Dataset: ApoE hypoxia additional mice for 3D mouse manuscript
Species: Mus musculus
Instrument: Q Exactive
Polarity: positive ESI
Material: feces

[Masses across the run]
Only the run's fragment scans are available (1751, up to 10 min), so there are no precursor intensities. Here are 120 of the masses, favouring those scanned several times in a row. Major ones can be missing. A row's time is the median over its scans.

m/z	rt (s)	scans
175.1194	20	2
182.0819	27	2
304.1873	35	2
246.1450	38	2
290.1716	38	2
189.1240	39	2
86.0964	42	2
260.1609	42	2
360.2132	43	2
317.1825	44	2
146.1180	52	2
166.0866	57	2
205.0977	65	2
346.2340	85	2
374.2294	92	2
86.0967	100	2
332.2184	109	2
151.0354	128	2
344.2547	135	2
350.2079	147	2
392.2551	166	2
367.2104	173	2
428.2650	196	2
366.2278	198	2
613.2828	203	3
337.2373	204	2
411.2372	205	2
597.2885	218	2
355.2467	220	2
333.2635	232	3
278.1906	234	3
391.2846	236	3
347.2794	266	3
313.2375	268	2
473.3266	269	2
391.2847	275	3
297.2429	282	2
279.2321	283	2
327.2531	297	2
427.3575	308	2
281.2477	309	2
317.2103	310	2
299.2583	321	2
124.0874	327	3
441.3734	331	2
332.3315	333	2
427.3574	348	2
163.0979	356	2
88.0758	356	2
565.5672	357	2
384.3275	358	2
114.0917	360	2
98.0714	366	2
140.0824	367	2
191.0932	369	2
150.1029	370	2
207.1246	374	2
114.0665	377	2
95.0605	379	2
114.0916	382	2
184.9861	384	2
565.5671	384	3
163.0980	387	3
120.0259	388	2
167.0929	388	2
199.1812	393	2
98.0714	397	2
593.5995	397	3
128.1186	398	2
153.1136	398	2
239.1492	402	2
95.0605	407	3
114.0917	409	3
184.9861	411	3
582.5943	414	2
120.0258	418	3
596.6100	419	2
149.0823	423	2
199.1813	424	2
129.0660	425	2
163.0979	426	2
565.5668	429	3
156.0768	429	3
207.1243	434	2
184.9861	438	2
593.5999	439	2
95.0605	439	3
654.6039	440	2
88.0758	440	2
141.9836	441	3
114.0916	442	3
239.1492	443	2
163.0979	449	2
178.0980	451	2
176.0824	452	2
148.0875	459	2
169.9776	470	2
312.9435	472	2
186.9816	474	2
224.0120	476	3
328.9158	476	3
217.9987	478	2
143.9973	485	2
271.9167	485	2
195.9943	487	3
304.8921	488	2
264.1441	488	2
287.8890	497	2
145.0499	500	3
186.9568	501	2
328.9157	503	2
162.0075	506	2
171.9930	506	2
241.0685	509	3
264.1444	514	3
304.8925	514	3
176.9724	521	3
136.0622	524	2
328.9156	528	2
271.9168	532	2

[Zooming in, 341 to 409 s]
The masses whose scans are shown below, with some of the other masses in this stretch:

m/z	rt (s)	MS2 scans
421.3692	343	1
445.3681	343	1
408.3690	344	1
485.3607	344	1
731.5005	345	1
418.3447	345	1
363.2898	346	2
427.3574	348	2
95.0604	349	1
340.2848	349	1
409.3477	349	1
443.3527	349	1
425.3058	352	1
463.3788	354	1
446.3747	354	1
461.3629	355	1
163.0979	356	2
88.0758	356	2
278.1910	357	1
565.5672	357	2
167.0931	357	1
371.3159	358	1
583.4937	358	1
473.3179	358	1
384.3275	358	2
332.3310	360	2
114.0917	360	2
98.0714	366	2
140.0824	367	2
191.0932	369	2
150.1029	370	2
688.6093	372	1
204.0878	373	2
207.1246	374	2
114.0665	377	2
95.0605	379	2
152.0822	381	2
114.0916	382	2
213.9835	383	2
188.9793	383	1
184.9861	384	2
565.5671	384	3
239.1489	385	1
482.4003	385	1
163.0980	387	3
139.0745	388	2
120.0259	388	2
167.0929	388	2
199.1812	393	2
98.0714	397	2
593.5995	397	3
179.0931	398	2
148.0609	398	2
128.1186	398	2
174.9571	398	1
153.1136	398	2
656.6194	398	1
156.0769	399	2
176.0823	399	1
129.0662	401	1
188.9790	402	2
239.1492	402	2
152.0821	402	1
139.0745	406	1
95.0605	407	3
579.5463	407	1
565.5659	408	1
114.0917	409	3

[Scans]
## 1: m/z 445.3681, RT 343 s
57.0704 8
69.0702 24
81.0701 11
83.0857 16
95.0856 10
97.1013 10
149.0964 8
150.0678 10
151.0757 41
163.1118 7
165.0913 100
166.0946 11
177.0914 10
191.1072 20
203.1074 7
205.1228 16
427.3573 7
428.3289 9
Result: Ion formula C29H49O3+; adduct and structure open. Estimated probability 0.98. Likely class: Prenol lipids. This scan alone may not settle the call.
Fragment ions: m/z 427.3573 C29H47O2+; m/z 205.1228 C13H17O2+; m/z 203.1074 C13H15O2+; m/z 191.1072 C12H15O2+; m/z 177.0914 C11H13O2+; m/z 165.0913 C10H13O2+; m/z 163.1118 C11H15O+; m/z 151.0757 C9H11O2+; m/z 149.0964 C10H13O+; m/z 97.1013 C7H13+; m/z 95.0856 C7H11+; m/z 83.0857 C6H11+; m/z 81.0701 C6H9+; m/z 69.0702 C5H9+; m/z 57.0704 C4H9+
Ranked candidates for C29H48O3 [M+H]+: Cc1c(C)c2c(c(C)c1O)CC(=O)C(C)(CCCC(C)CCCC(C)CCCC(C)C)O2 (8%); Cc1c(C)c2c(c(C)c1O)CCC(C)(CCCC(C)CCCC(C)CCCC1(C)CO1)O2 (in silico) (6%); Cc1c(C)c2c(c(C)c1O)CCC(C)(CCCC(C)CCCC(C)CCC1OC1(C)C)O2 (in silico) (3%); other (83%)

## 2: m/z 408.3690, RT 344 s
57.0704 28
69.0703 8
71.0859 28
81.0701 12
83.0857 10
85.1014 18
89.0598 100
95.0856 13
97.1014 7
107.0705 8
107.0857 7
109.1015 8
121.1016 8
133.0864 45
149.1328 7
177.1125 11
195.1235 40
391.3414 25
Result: Tentatively 2-[2-[2-(2-tetradecoxyethoxy)ethoxy]ethoxy]ethanol, CCCCCCCCCCCCCCOCCOCCOCCOCCO or a related isomer (C22H46O5, [M+NH4]+). Estimated probability 0.66. Likely class: Organooxygen compounds.
Fragment ions: m/z 195.1235 C8H19O5+; m/z 149.1328 C11H17+; m/z 121.1016 C9H13+; m/z 109.1015 C8H13+; m/z 107.0857 C8H11+; m/z 107.0705 C4H11O3+; m/z 97.1014 C7H13+; m/z 95.0856 C7H11+; m/z 85.1014 C6H13+; m/z 83.0857 C6H11+; m/z 81.0701 C6H9+; m/z 71.0859 C5H11+; m/z 69.0703 C5H9+; m/z 57.0704 C4H9+

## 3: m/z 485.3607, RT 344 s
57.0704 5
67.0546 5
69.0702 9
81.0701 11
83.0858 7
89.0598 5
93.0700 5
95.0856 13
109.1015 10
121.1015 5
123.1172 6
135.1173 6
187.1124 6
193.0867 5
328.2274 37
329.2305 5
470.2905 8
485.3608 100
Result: Likely formula C29H50O4 ([M+Na]+, ion C29H50NaO4+). Estimated probability 0.74.
Fragment ions: m/z 485.3608 precursor; m/z 193.0867 C11H13O3+; m/z 187.1124 C13H15O+; m/z 135.1173 C10H15+; m/z 123.1172 C9H15+; m/z 121.1015 C9H13+; m/z 109.1015 C8H13+; m/z 95.0856 C7H11+; m/z 93.0700 C7H9+; m/z 83.0858 C6H11+; m/z 81.0701 C6H9+; m/z 69.0702 C5H9+; m/z 67.0546 C5H7+; m/z 57.0704 C4H9+
Ranked candidates for C29H50O4 [M+Na]+: COc1c(O)c(C)c(CC=C(C)CCCC(C)CCCC(C)CCCC(C)C)c(O)c1OC (30%); COc1c(O)c(C)c2c(c1OC)OC(C)(CCCC(C)CCCC(C)CCCC(C)C)CC2 (10%); CC(=O)C12OC(C)(CCCC(C)CCCC(C)CCCC(C)C)CCC1(O)C(=O)C(C)=C2C (4%); CCCCCCCCCCCCCCCCCCCCC1=C(C)C(=O)C(OC)=C(OC)C1=O (4%); CC1=C(C)C2(OO)OC(C)(CCCC(C)CCCC(C)CCCC(C)C)CCC2=C(C)C1=O (3%); other (49%)

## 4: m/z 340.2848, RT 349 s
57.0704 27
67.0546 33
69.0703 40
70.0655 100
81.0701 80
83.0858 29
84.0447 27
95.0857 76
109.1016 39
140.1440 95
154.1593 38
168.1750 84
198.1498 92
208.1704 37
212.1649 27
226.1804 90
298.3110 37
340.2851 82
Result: Ion formula C20H38NO3+; adduct and structure open. Estimated probability 0.99.
Fragment ions: m/z 340.2851 precursor; m/z 226.1804 C13H24NO2+; m/z 212.1649 C12H22NO2+; m/z 208.1704 C13H22NO+; m/z 198.1498 C11H20NO2+; m/z 168.1750 C11H22N+; m/z 154.1593 C10H20N+; m/z 140.1440 C9H18N+; m/z 109.1016 C8H13+; m/z 95.0857 C7H11+; m/z 84.0447 C4H6NO+; m/z 83.0858 C6H11+; m/z 81.0701 C6H9+; m/z 70.0655 C4H8N+; m/z 69.0703 C5H9+; m/z 67.0546 C5H7+; m/z 57.0704 C4H9+

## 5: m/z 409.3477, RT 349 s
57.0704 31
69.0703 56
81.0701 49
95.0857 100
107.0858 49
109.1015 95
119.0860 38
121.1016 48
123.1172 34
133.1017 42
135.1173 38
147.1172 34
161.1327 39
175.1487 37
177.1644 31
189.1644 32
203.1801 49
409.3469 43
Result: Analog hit: Beta-Boswellic acid | CC1CCC2(C)CCC3(C)C(=CCC4C5(C)CCC(O)C(C)(C(=O)O)C5CCC43C)C2C1C | [M+H-H2O]+ | delta -30.0106 | -CH2O. Ion formula C29H45O+. The link is tentative.
Fragment ions: m/z 409.3469 precursor; m/z 203.1801 C15H23+; m/z 189.1644 C14H21+; m/z 177.1644 C13H21+; m/z 175.1487 C13H19+; m/z 161.1327 C12H17+; m/z 147.1172 C11H15+; m/z 135.1173 C10H15+; m/z 133.1017 C10H13+; m/z 123.1172 C9H15+; m/z 121.1016 C9H13+; m/z 119.0860 C9H11+; m/z 109.1015 C8H13+; m/z 107.0858 C8H11+; m/z 95.0857 C7H11+; m/z 81.0701 C6H9+; m/z 69.0703 C5H9+; m/z 57.0704 C4H9+

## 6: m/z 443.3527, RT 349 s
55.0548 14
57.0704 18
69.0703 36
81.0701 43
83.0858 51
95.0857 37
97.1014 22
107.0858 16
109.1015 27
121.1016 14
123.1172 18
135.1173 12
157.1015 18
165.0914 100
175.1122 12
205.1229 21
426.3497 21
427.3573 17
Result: Ion formula C29H47O3+; adduct and structure open. Estimated probability 0.99.
Fragment ions: m/z 426.3497 C29H46O2+•; m/z 205.1229 C13H17O2+; m/z 175.1122 C12H15O+; m/z 165.0914 C10H13O2+; m/z 157.1015 C12H13+; m/z 135.1173 C10H15+; m/z 123.1172 C9H15+; m/z 121.1016 C9H13+; m/z 109.1015 C8H13+; m/z 107.0858 C8H11+; m/z 97.1014 C7H13+; m/z 95.0857 C7H11+; m/z 83.0858 C6H11+; m/z 81.0701 C6H9+; m/z 69.0703 C5H9+; m/z 57.0704 C4H9+; m/z 55.0548 C4H7+

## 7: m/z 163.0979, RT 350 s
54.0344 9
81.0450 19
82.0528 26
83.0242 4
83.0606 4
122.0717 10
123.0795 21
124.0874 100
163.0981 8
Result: Ion formula C8H11N4+; adduct and structure open. Estimated probability 0.94.
Fragment ions: m/z 163.0981 precursor; m/z 124.0874 C6H10N3+; m/z 123.0795 C6H9N3+•; m/z 122.0717 C6H8N3+; m/z 81.0450 C4H5N2+; m/z 54.0344 C3H4N+

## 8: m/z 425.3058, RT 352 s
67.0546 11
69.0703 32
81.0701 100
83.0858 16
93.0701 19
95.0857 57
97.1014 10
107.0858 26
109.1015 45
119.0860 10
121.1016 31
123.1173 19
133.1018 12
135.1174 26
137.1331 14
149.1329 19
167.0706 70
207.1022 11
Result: Ion formula C28H41O3+; adduct and structure open. Estimated probability 1.00. Likely class: Prenol lipids.
Fragment ions: m/z 207.1022 C12H15O3+; m/z 167.0706 C9H11O3+; m/z 149.1329 C11H17+; m/z 137.1331 C10H17+; m/z 135.1174 C10H15+; m/z 133.1018 C10H13+; m/z 123.1173 C9H15+; m/z 121.1016 C9H13+; m/z 119.0860 C9H11+; m/z 109.1015 C8H13+; m/z 107.0858 C8H11+; m/z 97.1014 C7H13+; m/z 95.0857 C7H11+; m/z 93.0701 C7H9+; m/z 83.0858 C6H11+; m/z 81.0701 C6H9+; m/z 69.0703 C5H9+; m/z 67.0546 C5H7+

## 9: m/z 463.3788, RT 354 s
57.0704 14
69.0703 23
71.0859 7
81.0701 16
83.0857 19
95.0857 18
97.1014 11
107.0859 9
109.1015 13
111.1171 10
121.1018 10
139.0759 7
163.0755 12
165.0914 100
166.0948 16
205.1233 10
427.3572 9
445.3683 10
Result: Likely formula C29H50O4 ([M+H]+, ion C29H51O4+). Estimated probability 0.80.
Fragment ions: m/z 445.3683 C29H49O3+; m/z 427.3572 C29H47O2+; m/z 205.1233 C13H17O2+; m/z 165.0914 C10H13O2+; m/z 163.0755 C10H11O2+; m/z 139.0759 C8H11O2+; m/z 121.1018 C9H13+; m/z 111.1171 C8H15+; m/z 109.1015 C8H13+; m/z 107.0859 C8H11+; m/z 97.1014 C7H13+; m/z 95.0857 C7H11+; m/z 83.0857 C6H11+; m/z 81.0701 C6H9+; m/z 71.0859 C5H11+; m/z 69.0703 C5H9+; m/z 57.0704 C4H9+
Ranked candidates for C29H50O4 [M+H]+: CC1=C(C)C(=O)C(CCC(C)(O)CCCC(C)CCCC(C)CCCC(C)CO)=C(C)C1=O (14%); CC1=C(C)C(=O)C(CCC(C)(O)CCCC(C)CCCC(C)CCCC(C)(C)O)=C(C)C1=O (4%); CC1=C(C)C(=O)C2(CCC(C)(O)CCCC(C)CCCC(C)CCCC(C)C)OC2(C)C1=O (4%); other (78%)

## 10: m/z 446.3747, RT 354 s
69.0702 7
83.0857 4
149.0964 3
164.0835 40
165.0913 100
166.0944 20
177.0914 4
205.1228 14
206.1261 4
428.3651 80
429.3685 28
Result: Ion C27H48N3O2+; neutral C27H47N3O2, RDBE 6; structure open.
Fragment ions: m/z 428.3651 C27H46N3O+; m/z 205.1228 C13H17O2+; m/z 165.0913 C10H13O2+; m/z 164.0835 C10H12O2+•; m/z 83.0857 C6H11+; m/z 69.0702 C5H9+

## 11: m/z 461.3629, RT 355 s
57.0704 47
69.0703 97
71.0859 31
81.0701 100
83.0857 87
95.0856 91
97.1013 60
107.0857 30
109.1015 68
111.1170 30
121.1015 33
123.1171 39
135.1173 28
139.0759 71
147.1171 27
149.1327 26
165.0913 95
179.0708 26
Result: Ion formula C29H49O4+; adduct and structure open. Estimated probability 0.99.
Fragment ions: m/z 179.0708 C10H11O3+; m/z 165.0913 C10H13O2+; m/z 149.1327 C11H17+; m/z 147.1171 C11H15+; m/z 139.0759 C8H11O2+; m/z 135.1173 C10H15+; m/z 123.1171 C9H15+; m/z 121.1015 C9H13+; m/z 111.1170 C8H15+; m/z 109.1015 C8H13+; m/z 107.0857 C8H11+; m/z 97.1013 C7H13+; m/z 95.0856 C7H11+; m/z 83.0857 C6H11+; m/z 81.0701 C6H9+; m/z 71.0859 C5H11+; m/z 69.0703 C5H9+; m/z 57.0704 C4H9+

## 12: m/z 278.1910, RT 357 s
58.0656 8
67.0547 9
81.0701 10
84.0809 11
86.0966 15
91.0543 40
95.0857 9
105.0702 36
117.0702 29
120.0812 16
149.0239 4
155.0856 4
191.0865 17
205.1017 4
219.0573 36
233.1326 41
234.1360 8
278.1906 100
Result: Ion formula C20H24N+; adduct and structure open. Estimated probability 1.00. Likely class: Dibenzocycloheptenes.
Fragment ions: m/z 278.1906 precursor; m/z 233.1326 C18H17+; m/z 205.1017 C16H13+; m/z 191.0865 C15H11+; m/z 155.0856 C12H11+; m/z 120.0812 C8H10N+; m/z 117.0702 C9H9+; m/z 105.0702 C8H9+; m/z 95.0857 C7H11+; m/z 91.0543 C7H7+; m/z 86.0966 C5H12N+; m/z 84.0809 C5H10N+; m/z 81.0701 C6H9+; m/z 67.0547 C5H7+; m/z 58.0656 C3H8N+

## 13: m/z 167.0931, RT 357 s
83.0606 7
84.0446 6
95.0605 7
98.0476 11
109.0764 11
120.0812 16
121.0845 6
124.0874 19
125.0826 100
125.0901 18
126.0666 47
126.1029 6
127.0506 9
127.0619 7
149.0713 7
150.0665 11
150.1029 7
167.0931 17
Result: Ion formula C7H11N4O+; adduct and structure open. Estimated probability 0.96.
Fragment ions: m/z 167.0931 precursor; m/z 150.0665 C7H8N3O+; m/z 127.0619 C4H7N4O+; m/z 126.0666 C5H8N3O+; m/z 125.0826 C5H9N4+; m/z 124.0874 C6H10N3+; m/z 109.0764 C6H9N2+; m/z 95.0605 C5H7N2+; m/z 84.0446 C4H6NO+; m/z 83.0606 C4H7N2+

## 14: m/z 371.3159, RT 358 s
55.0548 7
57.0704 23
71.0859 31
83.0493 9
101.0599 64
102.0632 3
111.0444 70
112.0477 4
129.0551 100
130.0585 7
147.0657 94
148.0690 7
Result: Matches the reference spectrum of Di(2-ethylhexyl) adipate. Formula C22H42O4, ion [M+H]+, structure C(CC)(CCCC)COC(=O)CCCCC(=O)OCC(CC)CCCC. (Lipids and lipid-like molecules / Fatty Acyls).
Fragment ions: m/z 147.0657 C6H11O4+; m/z 129.0551 C6H9O3+; m/z 111.0444 C6H7O2+; m/z 101.0599 C5H9O2+; m/z 83.0493 C5H7O+; m/z 71.0859 C5H11+; m/z 57.0704 C4H9+ from *CCCC; m/z 55.0548 C4H7+

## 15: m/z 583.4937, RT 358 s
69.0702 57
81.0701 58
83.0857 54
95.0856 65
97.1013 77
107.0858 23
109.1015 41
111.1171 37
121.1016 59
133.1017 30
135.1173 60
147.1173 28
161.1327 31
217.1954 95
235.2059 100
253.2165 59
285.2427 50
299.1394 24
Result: Best ion formula, uncertain: C35H67O6+. This ion alone may not settle the call. Estimated probability 0.71.
Fragment ions: m/z 285.2427 C17H33O3+; m/z 253.2165 C16H29O2+; m/z 235.2059 C16H27O+; m/z 217.1954 C16H25+; m/z 161.1327 C12H17+; m/z 147.1173 C11H15+; m/z 135.1173 C10H15+; m/z 133.1017 C10H13+; m/z 121.1016 C9H13+; m/z 111.1171 C8H15+; m/z 109.1015 C8H13+; m/z 107.0858 C8H11+; m/z 97.1013 C7H13+; m/z 95.0856 C7H11+; m/z 83.0857 C6H11+; m/z 81.0701 C6H9+; m/z 69.0702 C5H9+

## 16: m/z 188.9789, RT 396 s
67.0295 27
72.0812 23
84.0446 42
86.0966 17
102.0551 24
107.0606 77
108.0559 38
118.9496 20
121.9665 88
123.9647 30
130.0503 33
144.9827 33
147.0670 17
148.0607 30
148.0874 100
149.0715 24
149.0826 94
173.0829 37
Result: No formula scored well. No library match.

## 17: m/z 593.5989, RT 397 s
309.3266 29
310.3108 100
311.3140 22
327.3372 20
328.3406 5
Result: [M+H]+ of C38H76N2O2; probably CCCCCCCCCCCCCCCCCC(=O)NCCNC(=O)CCCCCCCCCCCCCCCCC or a near isomer. Estimated probability 0.75. Likely class: Fatty Acyls.
Fragment ions: m/z 327.3372 C20H43N2O+; m/z 310.3108 C20H40NO+; m/z 309.3266 C20H41N2+

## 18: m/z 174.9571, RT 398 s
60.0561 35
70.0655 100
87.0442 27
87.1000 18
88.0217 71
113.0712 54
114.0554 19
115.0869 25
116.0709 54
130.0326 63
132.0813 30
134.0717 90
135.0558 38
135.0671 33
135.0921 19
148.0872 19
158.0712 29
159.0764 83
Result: No formula scored well. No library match.

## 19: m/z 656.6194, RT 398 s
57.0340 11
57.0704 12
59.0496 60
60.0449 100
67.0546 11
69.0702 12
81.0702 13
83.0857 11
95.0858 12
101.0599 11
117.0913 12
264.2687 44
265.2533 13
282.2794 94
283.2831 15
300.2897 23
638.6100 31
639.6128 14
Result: A weak lead: Cer 40:0;O4, C40H81NO5, [M+H]+. Estimated probability 0.56.
Fragment ions: m/z 638.6100 C40H80NO4+; m/z 300.2897 C18H38NO2+; m/z 282.2794 C18H36NO+; m/z 265.2533 C18H33O+; m/z 264.2687 C18H34N+; m/z 117.0913 C6H13O2+; m/z 101.0599 C5H9O2+; m/z 95.0858 C7H11+; m/z 83.0857 C6H11+; m/z 81.0702 C6H9+; m/z 69.0702 C5H9+; m/z 67.0546 C5H7+; m/z 60.0449 C2H6NO+; m/z 59.0496 C3H7O+; m/z 57.0704 C4H9+; m/z 57.0340 C3H5O+

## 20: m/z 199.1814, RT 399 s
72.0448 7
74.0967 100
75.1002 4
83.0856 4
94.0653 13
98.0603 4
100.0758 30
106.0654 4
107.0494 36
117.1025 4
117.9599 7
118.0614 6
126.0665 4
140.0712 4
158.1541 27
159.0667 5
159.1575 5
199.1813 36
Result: Likely formula C11H22N2O ([M+H]+, ion C11H23N2O+). Estimated probability 0.86. Likely class: Organic carbonic acids and derivatives.
Fragment ions: m/z 199.1813 precursor; m/z 158.1541 C9H20NO+; m/z 107.0494 C7H7O+; m/z 100.0758 C5H10NO+; m/z 94.0653 C6H8N+; m/z 74.0967 C4H12N+; m/z 72.0448 C3H6NO+
Ranked candidates for C11H22N2O [M+H]+: 3-cyclohexyl-1,1-diethylurea, CCN(CC)C(=O)NC1CCCCC1 (36%); 1,1-diethyl-3-(1-methylcyclopentyl)urea, CCN(CC)C(=O)NC1(C)CCCC1 (4%); other (60%)

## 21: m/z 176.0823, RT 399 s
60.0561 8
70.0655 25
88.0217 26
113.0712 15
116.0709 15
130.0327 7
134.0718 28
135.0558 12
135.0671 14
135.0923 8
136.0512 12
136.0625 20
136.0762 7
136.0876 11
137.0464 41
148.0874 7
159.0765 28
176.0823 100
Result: Ion formula C9H10N3O+; adduct and structure open. This scan alone may not settle the call.

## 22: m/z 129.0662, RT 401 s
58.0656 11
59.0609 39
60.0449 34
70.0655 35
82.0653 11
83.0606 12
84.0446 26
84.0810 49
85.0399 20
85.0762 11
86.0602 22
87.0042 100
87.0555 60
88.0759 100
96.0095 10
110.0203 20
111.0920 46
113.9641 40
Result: Best ion formula, uncertain: C5H9N2O2+. Much of the strong signal is not assigned to this ion.

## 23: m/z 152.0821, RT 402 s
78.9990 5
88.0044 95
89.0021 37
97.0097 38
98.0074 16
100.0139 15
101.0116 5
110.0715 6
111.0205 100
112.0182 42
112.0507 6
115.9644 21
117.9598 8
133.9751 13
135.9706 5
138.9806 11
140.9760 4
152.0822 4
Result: Best ion formula, uncertain: C7H10N3O+. This scan alone may not settle the call. Much of the strong signal is not assigned to this ion.

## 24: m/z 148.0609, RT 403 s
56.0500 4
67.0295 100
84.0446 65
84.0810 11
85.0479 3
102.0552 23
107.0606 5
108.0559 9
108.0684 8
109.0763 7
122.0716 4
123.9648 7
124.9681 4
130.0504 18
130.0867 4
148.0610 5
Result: Ion formula C5H10NO4+; adduct and structure open.

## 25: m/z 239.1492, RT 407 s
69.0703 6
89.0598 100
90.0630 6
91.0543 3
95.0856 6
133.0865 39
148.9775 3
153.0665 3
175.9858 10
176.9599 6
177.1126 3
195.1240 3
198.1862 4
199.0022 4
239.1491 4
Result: [M+H]+ of C10H22O6; best candidate, uncertain: pentaethylene glycol, OCCOCCOCCOCCOCCO. Estimated probability 0.51. Likely class: Organooxygen compounds.
Fragment ions: m/z 239.1491 precursor; m/z 133.0865 C6H13O3+; m/z 95.0856 C7H11+; m/z 89.0598 C4H9O2+; m/z 69.0703 C5H9+
Ranked candidates for C10H22O6 [M+H]+: pentaethylene glycol, OCCOCCOCCOCCOCCO (51%); other (49%)

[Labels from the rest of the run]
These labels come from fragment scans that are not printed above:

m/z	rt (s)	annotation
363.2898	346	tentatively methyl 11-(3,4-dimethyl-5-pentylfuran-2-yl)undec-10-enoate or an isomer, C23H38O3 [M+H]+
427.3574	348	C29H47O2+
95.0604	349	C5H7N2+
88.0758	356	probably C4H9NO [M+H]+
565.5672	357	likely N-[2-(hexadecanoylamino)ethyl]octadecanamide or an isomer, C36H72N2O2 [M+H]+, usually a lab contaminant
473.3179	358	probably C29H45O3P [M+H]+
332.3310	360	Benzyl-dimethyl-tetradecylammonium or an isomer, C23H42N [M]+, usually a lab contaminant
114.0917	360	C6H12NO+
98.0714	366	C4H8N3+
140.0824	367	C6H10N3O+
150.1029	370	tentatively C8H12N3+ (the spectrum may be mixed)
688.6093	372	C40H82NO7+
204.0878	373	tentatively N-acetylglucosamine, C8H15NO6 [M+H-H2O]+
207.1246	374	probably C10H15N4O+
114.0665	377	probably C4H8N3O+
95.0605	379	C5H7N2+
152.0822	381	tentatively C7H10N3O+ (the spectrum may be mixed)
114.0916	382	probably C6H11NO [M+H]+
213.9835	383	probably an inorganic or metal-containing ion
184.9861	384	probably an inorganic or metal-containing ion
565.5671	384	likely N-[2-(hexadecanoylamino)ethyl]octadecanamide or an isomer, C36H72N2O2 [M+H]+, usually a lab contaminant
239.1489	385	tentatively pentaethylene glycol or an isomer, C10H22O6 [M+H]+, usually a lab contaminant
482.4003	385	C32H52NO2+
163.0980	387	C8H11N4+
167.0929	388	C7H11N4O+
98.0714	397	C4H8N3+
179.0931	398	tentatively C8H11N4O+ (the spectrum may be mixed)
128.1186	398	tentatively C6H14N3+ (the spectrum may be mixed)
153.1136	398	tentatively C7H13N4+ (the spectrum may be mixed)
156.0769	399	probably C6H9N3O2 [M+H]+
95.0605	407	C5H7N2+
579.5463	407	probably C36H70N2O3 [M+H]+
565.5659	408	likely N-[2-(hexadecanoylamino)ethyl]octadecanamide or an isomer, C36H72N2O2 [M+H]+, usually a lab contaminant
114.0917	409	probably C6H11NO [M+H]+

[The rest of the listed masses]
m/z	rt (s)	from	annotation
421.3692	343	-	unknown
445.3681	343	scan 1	probably C29H49O3+
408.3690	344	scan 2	tentatively 2-[2-[2-(2-tetradecoxyethoxy)ethoxy]ethoxy]ethanol or an isomer, C22H46O5 [M+NH4]+, usually a lab contaminant
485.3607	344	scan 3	probably C29H50O4 [M+Na]+
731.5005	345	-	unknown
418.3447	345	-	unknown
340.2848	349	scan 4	C20H38NO3+
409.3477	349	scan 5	C29H45O+
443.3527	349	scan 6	C29H47O3+
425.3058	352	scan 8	C28H41O3+
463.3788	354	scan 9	probably C29H50O4 [M+H]+
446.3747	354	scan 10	C27H48N3O2+
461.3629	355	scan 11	C29H49O4+
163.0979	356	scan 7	C8H11N4+
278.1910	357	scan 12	C20H24N+
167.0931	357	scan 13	C7H11N4O+
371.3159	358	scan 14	putatively Di(2-ethylhexyl) adipate, C22H42O4 [M+H]+, usually a lab contaminant
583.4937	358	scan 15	tentatively C35H67O6+
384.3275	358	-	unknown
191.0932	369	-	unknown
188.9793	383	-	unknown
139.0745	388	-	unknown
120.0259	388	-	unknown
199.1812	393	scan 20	probably C11H22N2O [M+H]+
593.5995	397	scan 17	likely CCCCCCCCCCCCCCCCCC(=O)NCCNC(=O)CCCCCCCCCCCCCCCCC or an isomer, C38H76N2O2 [M+H]+, usually a lab contaminant
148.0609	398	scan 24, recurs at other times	probably C5H10NO4+ (perhaps background, or a peak's tail)
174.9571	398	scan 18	unknown
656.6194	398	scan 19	tentatively Cer 40:0;O4, C40H81NO5 [M+H]+
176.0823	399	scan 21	probably C9H10N3O+
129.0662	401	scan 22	tentatively C5H9N2O2+ (the spectrum may be mixed)
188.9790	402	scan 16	unknown
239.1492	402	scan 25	tentatively pentaethylene glycol, C10H22O6 [M+H]+, usually a lab contaminant
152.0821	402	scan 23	tentatively C7H10N3O+ (the spectrum may be mixed)
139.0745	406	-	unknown